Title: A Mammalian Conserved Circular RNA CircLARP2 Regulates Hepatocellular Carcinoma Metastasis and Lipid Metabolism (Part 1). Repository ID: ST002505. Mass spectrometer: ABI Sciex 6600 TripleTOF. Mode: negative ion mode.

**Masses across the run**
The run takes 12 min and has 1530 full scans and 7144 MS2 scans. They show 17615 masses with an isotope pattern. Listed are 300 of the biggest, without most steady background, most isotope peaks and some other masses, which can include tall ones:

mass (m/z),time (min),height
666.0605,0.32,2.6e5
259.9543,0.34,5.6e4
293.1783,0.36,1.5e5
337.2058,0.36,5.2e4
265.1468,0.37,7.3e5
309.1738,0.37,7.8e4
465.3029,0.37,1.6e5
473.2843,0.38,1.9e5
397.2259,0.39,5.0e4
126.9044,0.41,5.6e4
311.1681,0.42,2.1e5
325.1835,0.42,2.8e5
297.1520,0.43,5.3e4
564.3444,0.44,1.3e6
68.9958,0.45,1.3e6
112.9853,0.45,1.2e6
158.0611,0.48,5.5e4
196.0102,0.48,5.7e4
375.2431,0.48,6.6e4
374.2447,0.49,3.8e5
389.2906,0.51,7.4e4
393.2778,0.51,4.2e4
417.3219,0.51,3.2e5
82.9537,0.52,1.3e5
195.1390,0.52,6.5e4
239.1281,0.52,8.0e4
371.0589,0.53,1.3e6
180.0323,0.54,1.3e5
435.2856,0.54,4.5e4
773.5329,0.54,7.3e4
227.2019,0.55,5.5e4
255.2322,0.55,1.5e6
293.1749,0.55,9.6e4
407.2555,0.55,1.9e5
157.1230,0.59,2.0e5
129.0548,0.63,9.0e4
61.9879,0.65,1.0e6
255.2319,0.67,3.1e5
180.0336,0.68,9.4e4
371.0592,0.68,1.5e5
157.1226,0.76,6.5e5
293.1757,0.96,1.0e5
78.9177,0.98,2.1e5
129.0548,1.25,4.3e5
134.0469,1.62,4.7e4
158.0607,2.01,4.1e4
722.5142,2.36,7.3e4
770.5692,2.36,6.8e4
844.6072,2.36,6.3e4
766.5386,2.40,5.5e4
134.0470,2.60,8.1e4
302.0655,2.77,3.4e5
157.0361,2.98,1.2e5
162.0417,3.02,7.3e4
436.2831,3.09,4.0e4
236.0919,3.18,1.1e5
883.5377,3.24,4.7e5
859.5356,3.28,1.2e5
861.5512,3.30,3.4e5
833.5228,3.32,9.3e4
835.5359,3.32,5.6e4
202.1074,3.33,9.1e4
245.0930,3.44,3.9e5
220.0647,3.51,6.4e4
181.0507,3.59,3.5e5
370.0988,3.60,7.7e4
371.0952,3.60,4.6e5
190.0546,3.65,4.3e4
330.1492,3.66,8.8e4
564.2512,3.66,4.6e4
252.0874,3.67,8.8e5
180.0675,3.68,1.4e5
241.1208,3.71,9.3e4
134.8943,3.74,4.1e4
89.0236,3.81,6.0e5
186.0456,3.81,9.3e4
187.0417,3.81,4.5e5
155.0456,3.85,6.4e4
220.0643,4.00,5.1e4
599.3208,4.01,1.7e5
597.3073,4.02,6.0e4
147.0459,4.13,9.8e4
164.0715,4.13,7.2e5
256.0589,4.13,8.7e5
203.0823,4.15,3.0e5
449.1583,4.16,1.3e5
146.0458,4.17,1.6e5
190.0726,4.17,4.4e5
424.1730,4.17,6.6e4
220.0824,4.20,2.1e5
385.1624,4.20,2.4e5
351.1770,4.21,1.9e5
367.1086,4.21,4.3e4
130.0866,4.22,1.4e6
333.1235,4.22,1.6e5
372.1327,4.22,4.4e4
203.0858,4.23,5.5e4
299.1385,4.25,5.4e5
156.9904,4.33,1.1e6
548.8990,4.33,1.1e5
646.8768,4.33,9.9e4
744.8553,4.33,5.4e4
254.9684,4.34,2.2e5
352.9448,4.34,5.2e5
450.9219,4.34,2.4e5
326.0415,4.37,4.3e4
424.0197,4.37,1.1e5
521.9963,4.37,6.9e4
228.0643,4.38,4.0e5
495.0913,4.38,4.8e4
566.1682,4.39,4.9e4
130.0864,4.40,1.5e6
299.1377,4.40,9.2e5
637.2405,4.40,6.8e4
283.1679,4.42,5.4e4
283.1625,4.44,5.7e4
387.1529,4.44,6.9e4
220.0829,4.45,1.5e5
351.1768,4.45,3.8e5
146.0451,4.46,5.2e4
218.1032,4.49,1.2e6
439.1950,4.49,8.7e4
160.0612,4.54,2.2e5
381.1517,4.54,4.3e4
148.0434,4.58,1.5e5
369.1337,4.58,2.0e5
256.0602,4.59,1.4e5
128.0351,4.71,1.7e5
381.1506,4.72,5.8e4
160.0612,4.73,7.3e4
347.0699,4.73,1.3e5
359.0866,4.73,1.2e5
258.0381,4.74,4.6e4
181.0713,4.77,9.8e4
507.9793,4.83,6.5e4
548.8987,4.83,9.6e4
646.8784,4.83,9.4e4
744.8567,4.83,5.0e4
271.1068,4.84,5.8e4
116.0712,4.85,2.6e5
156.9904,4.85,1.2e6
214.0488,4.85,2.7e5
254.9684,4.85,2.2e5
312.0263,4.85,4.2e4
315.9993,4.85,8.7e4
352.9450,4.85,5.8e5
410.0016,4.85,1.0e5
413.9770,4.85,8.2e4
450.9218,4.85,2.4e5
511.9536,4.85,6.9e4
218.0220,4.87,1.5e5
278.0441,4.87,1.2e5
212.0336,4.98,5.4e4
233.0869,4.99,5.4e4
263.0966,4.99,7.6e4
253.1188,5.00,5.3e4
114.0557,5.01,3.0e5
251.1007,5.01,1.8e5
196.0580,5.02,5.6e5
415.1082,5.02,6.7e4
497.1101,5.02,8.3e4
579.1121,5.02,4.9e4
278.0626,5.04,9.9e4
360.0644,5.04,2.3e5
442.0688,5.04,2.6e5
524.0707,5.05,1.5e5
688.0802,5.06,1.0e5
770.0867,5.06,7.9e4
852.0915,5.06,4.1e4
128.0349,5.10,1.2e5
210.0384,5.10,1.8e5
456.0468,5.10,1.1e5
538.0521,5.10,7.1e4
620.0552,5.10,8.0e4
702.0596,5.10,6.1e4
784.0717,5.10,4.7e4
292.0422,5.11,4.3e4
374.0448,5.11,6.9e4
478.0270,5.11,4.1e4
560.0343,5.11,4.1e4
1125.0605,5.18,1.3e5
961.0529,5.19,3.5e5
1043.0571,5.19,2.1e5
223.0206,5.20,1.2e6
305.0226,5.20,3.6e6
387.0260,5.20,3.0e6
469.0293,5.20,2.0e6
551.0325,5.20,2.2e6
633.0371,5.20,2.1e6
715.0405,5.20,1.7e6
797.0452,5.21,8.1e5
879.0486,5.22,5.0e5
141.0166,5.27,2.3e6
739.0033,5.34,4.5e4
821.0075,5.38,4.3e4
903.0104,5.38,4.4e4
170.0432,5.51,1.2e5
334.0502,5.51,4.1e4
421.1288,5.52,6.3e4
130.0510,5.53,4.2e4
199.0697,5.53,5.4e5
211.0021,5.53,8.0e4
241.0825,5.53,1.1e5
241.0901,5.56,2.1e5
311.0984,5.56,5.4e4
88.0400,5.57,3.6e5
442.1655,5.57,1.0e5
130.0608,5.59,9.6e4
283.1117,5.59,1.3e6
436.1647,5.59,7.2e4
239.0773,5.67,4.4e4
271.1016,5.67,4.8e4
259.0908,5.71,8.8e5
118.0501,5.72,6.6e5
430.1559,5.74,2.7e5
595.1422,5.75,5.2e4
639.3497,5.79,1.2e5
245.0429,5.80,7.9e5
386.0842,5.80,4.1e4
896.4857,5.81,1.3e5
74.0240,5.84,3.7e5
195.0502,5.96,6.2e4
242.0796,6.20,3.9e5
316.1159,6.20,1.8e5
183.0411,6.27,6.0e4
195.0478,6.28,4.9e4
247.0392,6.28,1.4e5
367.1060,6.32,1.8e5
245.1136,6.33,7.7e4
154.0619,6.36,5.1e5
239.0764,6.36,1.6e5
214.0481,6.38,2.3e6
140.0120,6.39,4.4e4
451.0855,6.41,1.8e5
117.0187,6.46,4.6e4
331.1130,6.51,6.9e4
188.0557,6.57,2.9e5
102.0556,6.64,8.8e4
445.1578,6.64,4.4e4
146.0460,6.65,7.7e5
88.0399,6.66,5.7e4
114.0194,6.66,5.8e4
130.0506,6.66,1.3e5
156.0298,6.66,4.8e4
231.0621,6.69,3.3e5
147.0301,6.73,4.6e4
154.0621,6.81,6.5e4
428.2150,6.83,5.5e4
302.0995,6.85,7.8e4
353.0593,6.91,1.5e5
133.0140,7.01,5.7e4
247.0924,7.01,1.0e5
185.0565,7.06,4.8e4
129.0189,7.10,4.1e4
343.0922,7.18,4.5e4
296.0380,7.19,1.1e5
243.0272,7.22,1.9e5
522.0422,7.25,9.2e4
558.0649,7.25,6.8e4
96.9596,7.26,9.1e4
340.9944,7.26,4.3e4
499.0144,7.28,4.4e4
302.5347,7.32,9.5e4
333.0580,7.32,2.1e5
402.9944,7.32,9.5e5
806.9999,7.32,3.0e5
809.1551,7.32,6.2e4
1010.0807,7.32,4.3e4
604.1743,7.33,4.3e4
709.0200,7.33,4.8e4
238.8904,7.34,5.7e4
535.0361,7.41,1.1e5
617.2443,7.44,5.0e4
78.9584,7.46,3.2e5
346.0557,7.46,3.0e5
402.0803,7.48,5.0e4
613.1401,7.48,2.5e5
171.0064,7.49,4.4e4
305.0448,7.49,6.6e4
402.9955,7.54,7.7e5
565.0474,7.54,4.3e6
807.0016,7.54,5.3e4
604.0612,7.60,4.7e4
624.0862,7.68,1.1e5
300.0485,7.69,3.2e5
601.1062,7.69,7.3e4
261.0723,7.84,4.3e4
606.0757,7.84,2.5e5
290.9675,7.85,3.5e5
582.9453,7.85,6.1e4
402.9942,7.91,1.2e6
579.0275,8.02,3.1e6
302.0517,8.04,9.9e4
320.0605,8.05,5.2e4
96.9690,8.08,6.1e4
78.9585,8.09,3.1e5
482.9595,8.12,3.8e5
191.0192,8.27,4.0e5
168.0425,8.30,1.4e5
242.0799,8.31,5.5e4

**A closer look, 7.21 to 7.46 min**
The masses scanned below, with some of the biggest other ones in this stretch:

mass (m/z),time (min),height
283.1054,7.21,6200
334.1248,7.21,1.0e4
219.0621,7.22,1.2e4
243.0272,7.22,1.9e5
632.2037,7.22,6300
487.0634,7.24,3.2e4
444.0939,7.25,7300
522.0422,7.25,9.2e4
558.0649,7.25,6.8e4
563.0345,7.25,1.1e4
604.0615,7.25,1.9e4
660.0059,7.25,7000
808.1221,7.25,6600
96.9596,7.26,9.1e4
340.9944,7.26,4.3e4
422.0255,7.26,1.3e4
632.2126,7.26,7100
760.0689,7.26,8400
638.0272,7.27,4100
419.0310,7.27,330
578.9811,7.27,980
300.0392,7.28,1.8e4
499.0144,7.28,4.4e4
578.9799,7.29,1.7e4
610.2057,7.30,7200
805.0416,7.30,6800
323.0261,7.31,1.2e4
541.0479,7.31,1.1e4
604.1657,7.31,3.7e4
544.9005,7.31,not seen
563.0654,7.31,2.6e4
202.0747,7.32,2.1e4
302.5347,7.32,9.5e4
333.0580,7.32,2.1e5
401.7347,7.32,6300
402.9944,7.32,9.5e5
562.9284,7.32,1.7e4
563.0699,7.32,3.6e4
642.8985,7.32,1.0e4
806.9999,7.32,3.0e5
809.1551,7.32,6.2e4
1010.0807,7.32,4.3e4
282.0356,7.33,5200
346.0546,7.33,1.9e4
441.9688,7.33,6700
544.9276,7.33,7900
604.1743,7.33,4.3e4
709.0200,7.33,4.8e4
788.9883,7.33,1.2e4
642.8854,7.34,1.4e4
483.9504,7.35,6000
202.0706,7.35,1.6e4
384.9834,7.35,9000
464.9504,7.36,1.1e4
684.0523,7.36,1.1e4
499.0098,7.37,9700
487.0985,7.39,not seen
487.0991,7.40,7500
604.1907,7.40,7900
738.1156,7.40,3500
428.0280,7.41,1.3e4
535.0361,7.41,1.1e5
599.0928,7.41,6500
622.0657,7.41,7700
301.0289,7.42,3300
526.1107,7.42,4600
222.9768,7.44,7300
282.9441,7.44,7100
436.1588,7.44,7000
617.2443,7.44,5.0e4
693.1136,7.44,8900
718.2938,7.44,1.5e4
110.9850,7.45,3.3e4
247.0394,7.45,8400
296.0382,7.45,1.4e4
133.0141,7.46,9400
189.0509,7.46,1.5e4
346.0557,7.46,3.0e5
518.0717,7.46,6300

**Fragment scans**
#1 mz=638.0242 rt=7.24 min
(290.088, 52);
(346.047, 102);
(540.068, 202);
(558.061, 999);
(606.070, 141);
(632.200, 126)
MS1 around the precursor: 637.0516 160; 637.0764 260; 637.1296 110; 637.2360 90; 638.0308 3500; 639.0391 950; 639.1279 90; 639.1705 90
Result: Tentative composition C15H22N5O17P2S-. This scan alone may not settle the call.

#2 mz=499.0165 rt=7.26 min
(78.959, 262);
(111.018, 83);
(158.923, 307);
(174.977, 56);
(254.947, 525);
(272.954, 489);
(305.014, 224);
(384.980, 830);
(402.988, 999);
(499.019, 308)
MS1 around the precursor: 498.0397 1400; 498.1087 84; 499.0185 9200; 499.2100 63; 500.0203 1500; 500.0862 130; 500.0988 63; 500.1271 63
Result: Reads as inorganic or metal-containing ion. Confidence 0.80.

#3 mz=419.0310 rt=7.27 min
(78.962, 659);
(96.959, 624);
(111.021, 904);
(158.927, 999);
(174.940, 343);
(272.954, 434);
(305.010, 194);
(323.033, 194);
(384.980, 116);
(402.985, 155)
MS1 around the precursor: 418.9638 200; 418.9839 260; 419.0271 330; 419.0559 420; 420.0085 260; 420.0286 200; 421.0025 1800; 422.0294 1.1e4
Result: Reads as inorganic or metal-containing ion. Confidence 0.65. The spectrum may be mixed.

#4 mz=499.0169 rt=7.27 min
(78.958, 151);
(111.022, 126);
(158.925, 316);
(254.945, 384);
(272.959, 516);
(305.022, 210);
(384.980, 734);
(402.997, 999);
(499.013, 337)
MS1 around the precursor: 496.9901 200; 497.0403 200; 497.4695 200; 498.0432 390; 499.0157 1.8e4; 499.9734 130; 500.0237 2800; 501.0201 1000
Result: Reads as inorganic or metal-containing ion. Confidence 0.80.

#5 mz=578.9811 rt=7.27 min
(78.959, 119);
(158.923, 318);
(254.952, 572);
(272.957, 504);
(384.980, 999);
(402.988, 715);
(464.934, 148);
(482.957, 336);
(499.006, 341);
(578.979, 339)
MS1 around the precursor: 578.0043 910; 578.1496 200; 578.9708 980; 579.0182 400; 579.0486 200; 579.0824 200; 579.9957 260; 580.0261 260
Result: Reads as inorganic or metal-containing ion. Confidence 0.80.

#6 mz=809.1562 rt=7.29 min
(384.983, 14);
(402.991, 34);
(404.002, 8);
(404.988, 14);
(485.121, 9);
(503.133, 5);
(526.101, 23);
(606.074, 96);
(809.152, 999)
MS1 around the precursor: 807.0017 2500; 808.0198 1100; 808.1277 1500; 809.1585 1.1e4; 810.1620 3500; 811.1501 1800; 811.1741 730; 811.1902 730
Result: Tentative composition C25H39N4O22P2-. Confidence 0.69.
Structure candidates for C25H40N4O22P2 [M-H]-, most likely first: 0.24 CC(=O)NC1C(OC2C(O)C(CO)OC(OP(=O)(O)OP(=O)(O)OCC3OC(n4ccc(=O)[nH]c4=O)C(O)C3O)C2NC(C)=O)OC(CO)C(O)C1O | 0.18 CC(=O)NC1C(OC2C(CO)OC(OP(=O)(O)OP(=O)(O)OCC3OC(n4ccc(=O)[nH]c4=O)C(O)C3O)C(NC(C)=O)C2O)OC(CO)C(O)C1O | 0.58 not listed
Peak assignments: 606.074: C17H26N3O17P2- | 809.152: precursor

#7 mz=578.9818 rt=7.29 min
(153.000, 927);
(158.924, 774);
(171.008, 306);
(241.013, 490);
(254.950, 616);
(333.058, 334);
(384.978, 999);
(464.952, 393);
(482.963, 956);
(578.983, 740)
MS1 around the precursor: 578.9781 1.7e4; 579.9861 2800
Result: Reads as inorganic or metal-containing ion. This scan alone may not settle the call. Confidence 0.78.

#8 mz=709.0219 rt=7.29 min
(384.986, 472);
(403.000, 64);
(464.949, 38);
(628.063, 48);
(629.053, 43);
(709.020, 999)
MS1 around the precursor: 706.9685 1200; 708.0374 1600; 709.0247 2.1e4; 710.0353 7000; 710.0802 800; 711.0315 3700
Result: Likely formula C18H25N4O20P3 ([M-H]-, ion C18H24N4O20P3-). Confidence 0.82. Class: Pyrimidine nucleotides.
Structure candidates for C18H25N4O20P3 [M-H]-, most likely first: 0.28 O=c1ccn(C2OC(COP(=O)(O)OP(=O)(O)OP(=O)(O)OCC3OC(n4ccc(=O)[nH]c4=O)C(O)C3O)C(O)C2O)c(=O)[nH]1 | 0.15 O=c1ccn(C2OC(COP(=O)(O)OC3C(COP(=O)(O)O)OC(n4ccc(=O)[nH]c4=O)C3O)C(OP(=O)(O)O)C2O)c(=O)[nH]1 | 0.10 O=c1ccn(C2OC(COP(=O)(OCC3OC(n4ccc(=O)[nH]c4=O)C(O)C3O)OP(=O)(O)OP(=O)(O)O)C(O)C2O)c(=O)[nH]1 | 0.06 O=c1ccn(C2OC(COP(=O)(O)OC3C(CO)OC(n4ccc(=O)[nH]c4=O)C3OP(=O)(O)OP(=O)(O)O)C(O)C2O)c(=O)[nH]1 | 0.04 O=c1ccn(C2OC(COP(=O)(O)OP(=O)(O)OC3C(COP(=O)(O)O)OC(n4ccc(=O)[nH]c4=O)C3O)C(O)C2O)c(=O)[nH]1 (in silico) | 0.37 not listed
Peak assignments: 629.053: C18H23N4O17P2- | 709.020: precursor

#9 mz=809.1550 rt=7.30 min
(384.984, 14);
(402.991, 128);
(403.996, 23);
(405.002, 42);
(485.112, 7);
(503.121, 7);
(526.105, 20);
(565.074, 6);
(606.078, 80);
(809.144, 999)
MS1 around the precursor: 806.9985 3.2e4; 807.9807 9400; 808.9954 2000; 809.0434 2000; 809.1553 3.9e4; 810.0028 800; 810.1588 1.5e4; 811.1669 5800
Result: Tentative composition C25H39N4O22P2-. Confidence 0.69.
Structure candidates for C25H40N4O22P2 [M-H]-, most likely first: 0.24 CC(=O)NC1C(OC2C(O)C(CO)OC(OP(=O)(O)OP(=O)(O)OCC3OC(n4ccc(=O)[nH]c4=O)C(O)C3O)C2NC(C)=O)OC(CO)C(O)C1O | 0.18 CC(=O)NC1C(OC2C(CO)OC(OP(=O)(O)OP(=O)(O)OCC3OC(n4ccc(=O)[nH]c4=O)C(O)C3O)C(NC(C)=O)C2O)OC(CO)C(O)C1O | 0.58 not listed

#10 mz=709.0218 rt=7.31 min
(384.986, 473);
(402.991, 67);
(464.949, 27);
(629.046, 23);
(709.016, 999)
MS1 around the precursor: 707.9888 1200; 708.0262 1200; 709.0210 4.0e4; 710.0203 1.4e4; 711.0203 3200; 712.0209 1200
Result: Likely formula C18H25N4O20P3 ([M-H]-, ion C18H24N4O20P3-). Confidence 0.78. Class: Pyrimidine nucleotides. This scan alone may not settle the call.
Structure candidates for C18H25N4O20P3 [M-H]-, most likely first: 0.20 O=c1ccn(C2OC(COP(=O)(O)OP(=O)(O)OP(=O)(O)OCC3OC(n4ccc(=O)[nH]c4=O)C(O)C3O)C(O)C2O)c(=O)[nH]1 | 0.11 O=c1ccn(C2OC(COP(=O)(O)OC3C(COP(=O)(O)O)OC(n4ccc(=O)[nH]c4=O)C3O)C(OP(=O)(O)O)C2O)c(=O)[nH]1 | 0.07 O=c1ccn(C2OC(COP(=O)(OCC3OC(n4ccc(=O)[nH]c4=O)C(O)C3O)OP(=O)(O)OP(=O)(O)O)C(O)C2O)c(=O)[nH]1 | 0.04 O=c1ccn(C2OC(COP(=O)(O)OC3C(CO)OC(n4ccc(=O)[nH]c4=O)C3OP(=O)(O)OP(=O)(O)O)C(O)C2O)c(=O)[nH]1 | 0.03 O=c1ccn(C2OC(COP(=O)(O)OP(=O)(O)OC3C(COP(=O)(O)O)OC(n4ccc(=O)[nH]c4=O)C3O)C(O)C2O)c(=O)[nH]1 (in silico) | 0.55 not listed

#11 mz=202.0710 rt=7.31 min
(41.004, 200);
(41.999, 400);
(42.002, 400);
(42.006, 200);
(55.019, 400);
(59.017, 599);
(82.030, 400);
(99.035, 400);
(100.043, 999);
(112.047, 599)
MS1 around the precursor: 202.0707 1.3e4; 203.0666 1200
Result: Ion formula C8H12NO5-; adduct and structure open. This scan alone may not settle the call. Some main peaks are unassigned, so the spectrum may be mixed.

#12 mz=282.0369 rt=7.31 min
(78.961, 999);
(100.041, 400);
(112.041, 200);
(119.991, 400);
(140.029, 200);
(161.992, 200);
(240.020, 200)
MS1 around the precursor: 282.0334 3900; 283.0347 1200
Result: Small ions: 112.041 C5H6NO2-, 100.041 C4H6NO2-. Formula: undetermined. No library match.

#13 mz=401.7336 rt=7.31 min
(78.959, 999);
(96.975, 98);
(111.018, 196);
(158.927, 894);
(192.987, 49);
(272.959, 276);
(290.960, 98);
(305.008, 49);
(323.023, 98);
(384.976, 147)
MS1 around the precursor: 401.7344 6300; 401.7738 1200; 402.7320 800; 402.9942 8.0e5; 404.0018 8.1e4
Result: Reads as inorganic or metal-containing ion. Confidence 0.80.

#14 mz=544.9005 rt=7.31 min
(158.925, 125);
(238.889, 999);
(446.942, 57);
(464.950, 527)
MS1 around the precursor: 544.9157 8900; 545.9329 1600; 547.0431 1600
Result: Reads as inorganic or metal-containing ion. Confidence 0.65.

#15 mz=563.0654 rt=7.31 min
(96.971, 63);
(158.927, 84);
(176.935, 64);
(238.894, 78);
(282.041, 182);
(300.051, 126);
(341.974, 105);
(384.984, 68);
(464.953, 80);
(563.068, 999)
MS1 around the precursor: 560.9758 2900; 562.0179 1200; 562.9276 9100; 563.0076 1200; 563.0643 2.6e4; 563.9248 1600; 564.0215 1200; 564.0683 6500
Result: Likely formula C16H26N2O16P2 ([M-H]-, ion C16H25N2O16P2-). Confidence 0.76.
Peak assignments: 96.971: H2O4P- | 282.041: C15H8NO5- | 300.051: C15H10NO6- | 563.068: precursor

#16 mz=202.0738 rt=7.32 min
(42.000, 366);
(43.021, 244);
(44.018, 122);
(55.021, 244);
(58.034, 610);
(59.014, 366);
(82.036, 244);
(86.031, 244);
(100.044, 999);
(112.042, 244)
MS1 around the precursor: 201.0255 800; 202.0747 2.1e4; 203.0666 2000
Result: Ion formula C8H12NO5-; adduct and structure open. This scan alone may not settle the call. Some main peaks are unassigned, so the spectrum may be mixed.

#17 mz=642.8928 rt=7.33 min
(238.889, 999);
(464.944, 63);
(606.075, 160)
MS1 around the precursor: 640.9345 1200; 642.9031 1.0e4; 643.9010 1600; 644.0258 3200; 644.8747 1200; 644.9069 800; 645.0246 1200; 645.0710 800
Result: Reads as inorganic or metal-containing ion. Confidence 0.80.

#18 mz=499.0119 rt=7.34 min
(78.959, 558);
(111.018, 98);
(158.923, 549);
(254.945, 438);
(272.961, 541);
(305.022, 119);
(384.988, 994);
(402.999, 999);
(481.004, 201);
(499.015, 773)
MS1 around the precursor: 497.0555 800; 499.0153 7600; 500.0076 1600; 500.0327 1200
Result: Reads as inorganic or metal-containing ion. Confidence 0.80.

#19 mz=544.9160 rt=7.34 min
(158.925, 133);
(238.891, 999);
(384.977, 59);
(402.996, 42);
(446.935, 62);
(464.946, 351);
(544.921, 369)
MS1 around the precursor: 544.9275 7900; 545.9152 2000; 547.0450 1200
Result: Reads as inorganic or metal-containing ion. Confidence 0.80.

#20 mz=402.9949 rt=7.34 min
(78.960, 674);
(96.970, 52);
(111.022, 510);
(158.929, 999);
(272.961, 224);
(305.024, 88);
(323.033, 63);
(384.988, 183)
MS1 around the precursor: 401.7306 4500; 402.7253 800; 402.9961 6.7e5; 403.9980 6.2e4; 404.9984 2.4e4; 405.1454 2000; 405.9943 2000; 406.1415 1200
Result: Ion formula C9H13N2O12P2-; adduct and structure open.

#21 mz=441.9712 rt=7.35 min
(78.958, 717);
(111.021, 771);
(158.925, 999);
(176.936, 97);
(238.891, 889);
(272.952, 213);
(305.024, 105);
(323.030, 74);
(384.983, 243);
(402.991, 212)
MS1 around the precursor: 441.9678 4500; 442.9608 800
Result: Reads as inorganic or metal-containing ion. Confidence 0.65.

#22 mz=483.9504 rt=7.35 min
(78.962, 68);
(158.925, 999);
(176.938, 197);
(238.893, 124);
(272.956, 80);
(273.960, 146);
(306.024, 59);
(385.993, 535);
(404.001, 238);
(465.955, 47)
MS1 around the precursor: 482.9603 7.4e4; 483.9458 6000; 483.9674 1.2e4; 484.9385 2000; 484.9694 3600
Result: Reads as inorganic or metal-containing ion. Confidence 0.80. The spectrum may be mixed.

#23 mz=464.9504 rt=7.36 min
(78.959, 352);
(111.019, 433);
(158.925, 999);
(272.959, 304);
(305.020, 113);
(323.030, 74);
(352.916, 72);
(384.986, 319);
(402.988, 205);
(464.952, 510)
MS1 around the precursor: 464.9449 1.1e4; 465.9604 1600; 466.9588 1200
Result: Reads as inorganic or metal-containing ion. Confidence 0.80.

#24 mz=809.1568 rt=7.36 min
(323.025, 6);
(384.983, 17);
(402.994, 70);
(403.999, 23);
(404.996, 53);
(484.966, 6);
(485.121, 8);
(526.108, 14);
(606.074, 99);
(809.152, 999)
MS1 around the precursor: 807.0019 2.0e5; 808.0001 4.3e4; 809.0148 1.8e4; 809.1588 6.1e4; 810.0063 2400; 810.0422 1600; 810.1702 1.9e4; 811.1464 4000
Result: Tentative composition C25H39N4O22P2-. Confidence 0.69.
Structure candidates for C25H40N4O22P2 [M-H]-, most likely first: 0.24 CC(=O)NC1C(OC2C(O)C(CO)OC(OP(=O)(O)OP(=O)(O)OCC3OC(n4ccc(=O)[nH]c4=O)C(O)C3O)C2NC(C)=O)OC(CO)C(O)C1O | 0.18 CC(=O)NC1C(OC2C(CO)OC(OP(=O)(O)OP(=O)(O)OCC3OC(n4ccc(=O)[nH]c4=O)C(O)C3O)C(NC(C)=O)C2O)OC(CO)C(O)C1O | 0.58 not listed
Peak assignments: 606.074: C17H26N3O17P2- | 809.152: precursor

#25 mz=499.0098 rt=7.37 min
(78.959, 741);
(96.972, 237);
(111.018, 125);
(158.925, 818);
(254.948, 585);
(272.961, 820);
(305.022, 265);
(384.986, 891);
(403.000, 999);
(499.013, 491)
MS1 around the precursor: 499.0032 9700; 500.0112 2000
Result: Reads as inorganic or metal-containing ion. Confidence 0.80.

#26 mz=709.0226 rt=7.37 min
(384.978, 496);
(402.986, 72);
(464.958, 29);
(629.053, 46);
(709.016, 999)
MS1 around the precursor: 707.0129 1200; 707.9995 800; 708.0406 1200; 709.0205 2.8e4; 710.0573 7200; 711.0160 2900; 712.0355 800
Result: Likely formula C18H25N4O20P3 ([M-H]-, ion C18H24N4O20P3-). Confidence 0.83. Class: Pyrimidine nucleotides.
Structure candidates for C18H25N4O20P3 [M-H]-, most likely first: 0.28 O=c1ccn(C2OC(COP(=O)(O)OP(=O)(O)OP(=O)(O)OCC3OC(n4ccc(=O)[nH]c4=O)C(O)C3O)C(O)C2O)c(=O)[nH]1 | 0.15 O=c1ccn(C2OC(COP(=O)(O)OC3C(COP(=O)(O)O)OC(n4ccc(=O)[nH]c4=O)C3O)C(OP(=O)(O)O)C2O)c(=O)[nH]1 | 0.10 O=c1ccn(C2OC(COP(=O)(OCC3OC(n4ccc(=O)[nH]c4=O)C(O)C3O)OP(=O)(O)OP(=O)(O)O)C(O)C2O)c(=O)[nH]1 | 0.06 O=c1ccn(C2OC(COP(=O)(O)OC3C(CO)OC(n4ccc(=O)[nH]c4=O)C3OP(=O)(O)OP(=O)(O)O)C(O)C2O)c(=O)[nH]1 | 0.04 O=c1ccn(C2OC(COP(=O)(O)OP(=O)(O)OC3C(COP(=O)(O)O)OC(n4ccc(=O)[nH]c4=O)C3O)C(O)C2O)c(=O)[nH]1 (in silico) | 0.37 not listed
Peak assignments: 629.053: C18H23N4O17P2- | 709.016: precursor

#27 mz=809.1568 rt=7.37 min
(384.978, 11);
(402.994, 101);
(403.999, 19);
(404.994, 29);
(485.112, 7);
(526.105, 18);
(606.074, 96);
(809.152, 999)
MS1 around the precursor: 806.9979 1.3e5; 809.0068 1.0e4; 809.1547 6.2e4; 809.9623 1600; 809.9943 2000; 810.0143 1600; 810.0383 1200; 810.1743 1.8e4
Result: Tentative composition C25H39N4O22P2-. Confidence 0.69.
Structure candidates for C25H40N4O22P2 [M-H]-, most likely first: 0.24 CC(=O)NC1C(OC2C(O)C(CO)OC(OP(=O)(O)OP(=O)(O)OCC3OC(n4ccc(=O)[nH]c4=O)C(O)C3O)C2NC(C)=O)OC(CO)C(O)C1O | 0.18 CC(=O)NC1C(OC2C(CO)OC(OP(=O)(O)OP(=O)(O)OCC3OC(n4ccc(=O)[nH]c4=O)C(O)C3O)C(NC(C)=O)C2O)OC(CO)C(O)C1O | 0.58 not listed
Peak assignments: 606.074: C17H26N3O17P2- | 809.152: precursor

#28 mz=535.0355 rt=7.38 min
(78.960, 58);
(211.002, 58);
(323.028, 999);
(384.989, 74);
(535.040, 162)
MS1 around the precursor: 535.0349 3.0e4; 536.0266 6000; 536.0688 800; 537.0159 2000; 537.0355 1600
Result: Likely formula C14H22N2O16P2 ([M-H]-, ion C14H21N2O16P2-). Confidence 1.00. Class: Pyrimidine nucleotides.
Peak assignments: 211.002: C5H8O7P- | 535.040: precursor

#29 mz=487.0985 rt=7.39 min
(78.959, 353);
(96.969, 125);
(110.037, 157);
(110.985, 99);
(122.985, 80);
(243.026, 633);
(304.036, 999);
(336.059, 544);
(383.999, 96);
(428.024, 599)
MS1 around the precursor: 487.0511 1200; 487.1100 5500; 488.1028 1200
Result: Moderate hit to Citicoline, C[N+](C)(C)CCOP(=O)([O-])OP(=O)(O)OCC1OC(n2ccc(N)nc2=O)C(O)C1O; C14H26N4O11P2 as [M-H]-. The formula is firmer than the structure. (Nucleosides, nucleotides, and analogues / Pyrimidine nucleotides).
Peak assignments: 78.959: O3P- | 96.969: H2O4P- | 122.985: C2H4O4P- | 383.999: C9H12N3O10P2-

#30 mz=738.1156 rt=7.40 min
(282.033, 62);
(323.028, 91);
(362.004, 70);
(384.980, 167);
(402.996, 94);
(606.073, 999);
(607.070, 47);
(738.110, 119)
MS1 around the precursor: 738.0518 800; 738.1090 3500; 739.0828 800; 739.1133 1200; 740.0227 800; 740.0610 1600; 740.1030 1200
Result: Tentative composition C22H34N3O21P2-. Confidence 0.70.
Peak assignments: 606.073: C17H26N3O17P2- | 738.110: precursor

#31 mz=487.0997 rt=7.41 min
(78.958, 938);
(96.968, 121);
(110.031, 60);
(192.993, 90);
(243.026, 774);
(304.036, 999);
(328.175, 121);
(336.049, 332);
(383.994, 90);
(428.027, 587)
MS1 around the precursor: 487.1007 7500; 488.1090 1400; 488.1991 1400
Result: [M-H]- of C14H26N4O11P2; best candidate, uncertain: Citicoline, C[N+](C)(C)CCOP(=O)(O)OP(=O)([O-])OCC1OC(n2ccc(N)nc2=O)C(O)C1O. Confidence 0.55. Class: Pyrimidine nucleotides.
Structure candidates for C14H26N4O11P2 [M-H]-, most likely first: 0.55 Citicoline, C[N+](C)(C)CCOP(=O)(O)OP(=O)([O-])OCC1OC(n2ccc(N)nc2=O)C(O)C1O | 0.45 not listed
Peak assignments: 78.958: O3P- | 428.027: C11H16N3O11P2-

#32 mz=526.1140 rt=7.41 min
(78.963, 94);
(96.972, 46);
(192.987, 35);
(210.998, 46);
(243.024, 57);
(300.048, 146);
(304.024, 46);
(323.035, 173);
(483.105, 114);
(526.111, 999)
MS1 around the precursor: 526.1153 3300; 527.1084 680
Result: Mass differences fit HNCO to 483.105, C8H13NO5 to 323.035. Formula: undetermined. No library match.

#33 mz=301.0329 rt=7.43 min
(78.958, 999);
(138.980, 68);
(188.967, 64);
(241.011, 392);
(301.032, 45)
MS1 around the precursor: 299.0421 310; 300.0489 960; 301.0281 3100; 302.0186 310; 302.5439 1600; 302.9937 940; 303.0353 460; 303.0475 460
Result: Tentative composition C8H14O10P-. Confidence 0.58.
Peak assignments: 78.958: O3P- | 138.980: C2H4O5P- | 241.011: C6H10O8P- | 301.032: precursor

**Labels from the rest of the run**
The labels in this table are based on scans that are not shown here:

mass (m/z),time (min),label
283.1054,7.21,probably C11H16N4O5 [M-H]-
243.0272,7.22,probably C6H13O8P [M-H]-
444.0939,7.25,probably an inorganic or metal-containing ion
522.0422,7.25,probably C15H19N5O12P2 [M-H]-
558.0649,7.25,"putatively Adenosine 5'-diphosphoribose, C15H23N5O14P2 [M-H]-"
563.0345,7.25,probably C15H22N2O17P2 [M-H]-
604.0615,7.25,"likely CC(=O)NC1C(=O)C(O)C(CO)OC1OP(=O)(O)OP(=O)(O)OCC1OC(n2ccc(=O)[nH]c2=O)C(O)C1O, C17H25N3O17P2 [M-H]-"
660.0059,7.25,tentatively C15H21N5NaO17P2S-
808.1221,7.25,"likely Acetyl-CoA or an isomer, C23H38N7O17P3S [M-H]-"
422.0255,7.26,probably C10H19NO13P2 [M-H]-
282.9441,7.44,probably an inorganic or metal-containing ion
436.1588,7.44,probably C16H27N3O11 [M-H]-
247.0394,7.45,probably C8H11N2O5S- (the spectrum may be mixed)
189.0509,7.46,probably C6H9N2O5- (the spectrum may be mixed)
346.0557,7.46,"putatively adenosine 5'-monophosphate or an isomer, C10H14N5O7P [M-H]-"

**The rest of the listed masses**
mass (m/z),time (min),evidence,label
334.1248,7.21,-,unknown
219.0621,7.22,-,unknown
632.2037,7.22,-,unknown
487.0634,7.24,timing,probably [2M-H]- of the molecule that gives 243.0272 (C6H13O8P)
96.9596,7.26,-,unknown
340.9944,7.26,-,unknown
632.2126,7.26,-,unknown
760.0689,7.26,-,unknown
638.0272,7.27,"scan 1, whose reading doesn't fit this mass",unknown
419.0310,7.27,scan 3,probably an inorganic or metal-containing ion
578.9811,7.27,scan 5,probably an inorganic or metal-containing ion
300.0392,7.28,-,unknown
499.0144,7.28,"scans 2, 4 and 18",probably an inorganic or metal-containing ion
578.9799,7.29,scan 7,probably an inorganic or metal-containing ion
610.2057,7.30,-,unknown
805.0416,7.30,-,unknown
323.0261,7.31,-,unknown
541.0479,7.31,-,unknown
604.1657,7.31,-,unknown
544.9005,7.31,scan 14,"probably an inorganic or metal-containing ion (not in the survey scan, so doubtful)"
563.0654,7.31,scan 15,probably C16H26N2O16P2 [M-H]-
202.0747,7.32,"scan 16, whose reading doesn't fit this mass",unknown
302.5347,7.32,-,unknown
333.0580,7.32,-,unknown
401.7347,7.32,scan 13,probably an inorganic or metal-containing ion
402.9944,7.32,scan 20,probably C9H13N2O12P2-
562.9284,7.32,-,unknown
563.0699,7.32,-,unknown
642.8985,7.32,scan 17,probably an inorganic or metal-containing ion
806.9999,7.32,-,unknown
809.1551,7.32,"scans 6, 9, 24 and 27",tentatively C25H39N4O22P2-
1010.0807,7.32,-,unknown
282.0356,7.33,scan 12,unknown
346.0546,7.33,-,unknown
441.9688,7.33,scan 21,probably an inorganic or metal-containing ion
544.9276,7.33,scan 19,probably an inorganic or metal-containing ion
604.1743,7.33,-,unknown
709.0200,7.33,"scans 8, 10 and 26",probably C18H25N4O20P3 [M-H]-
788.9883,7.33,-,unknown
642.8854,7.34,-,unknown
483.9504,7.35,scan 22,probably an inorganic or metal-containing ion
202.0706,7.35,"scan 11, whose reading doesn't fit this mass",unknown
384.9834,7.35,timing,probably an in-source fragment of the molecule that gives 709.0200 (C18H25N4O20P3)
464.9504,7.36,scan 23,probably an inorganic or metal-containing ion
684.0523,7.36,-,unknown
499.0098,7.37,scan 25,probably an inorganic or metal-containing ion
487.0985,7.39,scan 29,"tentatively Citicoline or an isomer, C14H26N4O11P2 [M-H]- (not in the survey scan, so doubtful)"
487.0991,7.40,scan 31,"tentatively Citicoline, C14H26N4O11P2 [M-H]-"
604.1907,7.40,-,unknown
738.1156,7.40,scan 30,tentatively C22H34N3O21P2-
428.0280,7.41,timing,probably an in-source fragment of the molecule that gives 487.0991 (tentatively Citicoline)
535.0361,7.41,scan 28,probably C14H22N2O16P2 [M-H]-
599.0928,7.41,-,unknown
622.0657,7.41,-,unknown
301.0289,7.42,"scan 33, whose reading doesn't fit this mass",unknown
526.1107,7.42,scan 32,unknown
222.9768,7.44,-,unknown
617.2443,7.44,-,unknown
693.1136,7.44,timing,probably [2M-H]- of the molecule that gives 346.0557 (putatively adenosine 5'-monophosphate or an isomer)
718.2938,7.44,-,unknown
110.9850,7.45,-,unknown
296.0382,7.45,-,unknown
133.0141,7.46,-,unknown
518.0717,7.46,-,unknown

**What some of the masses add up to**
- At 7.22 min, 2 masses probably come from one molecule, C6H13O8P: 243.0272 [M-H]- and 487.0634 [2M-H]-.
- At 7.33 min, 2 masses probably come from one molecule, C18H25N4O20P3: 709.0200 [M-H]- and 384.9834 fragment.
- At 7.40 min, 2 masses probably come from one molecule, tentatively Citicoline (C14H26N4O11P2): 487.0991 [M-H]- and 428.0280 fragment.
- At 7.46 min, 2 masses probably come from one molecule, putatively adenosine 5'-monophosphate or an isomer (C10H14N5O7P): 346.0557 [M-H]- and 693.1136 [2M-H]-.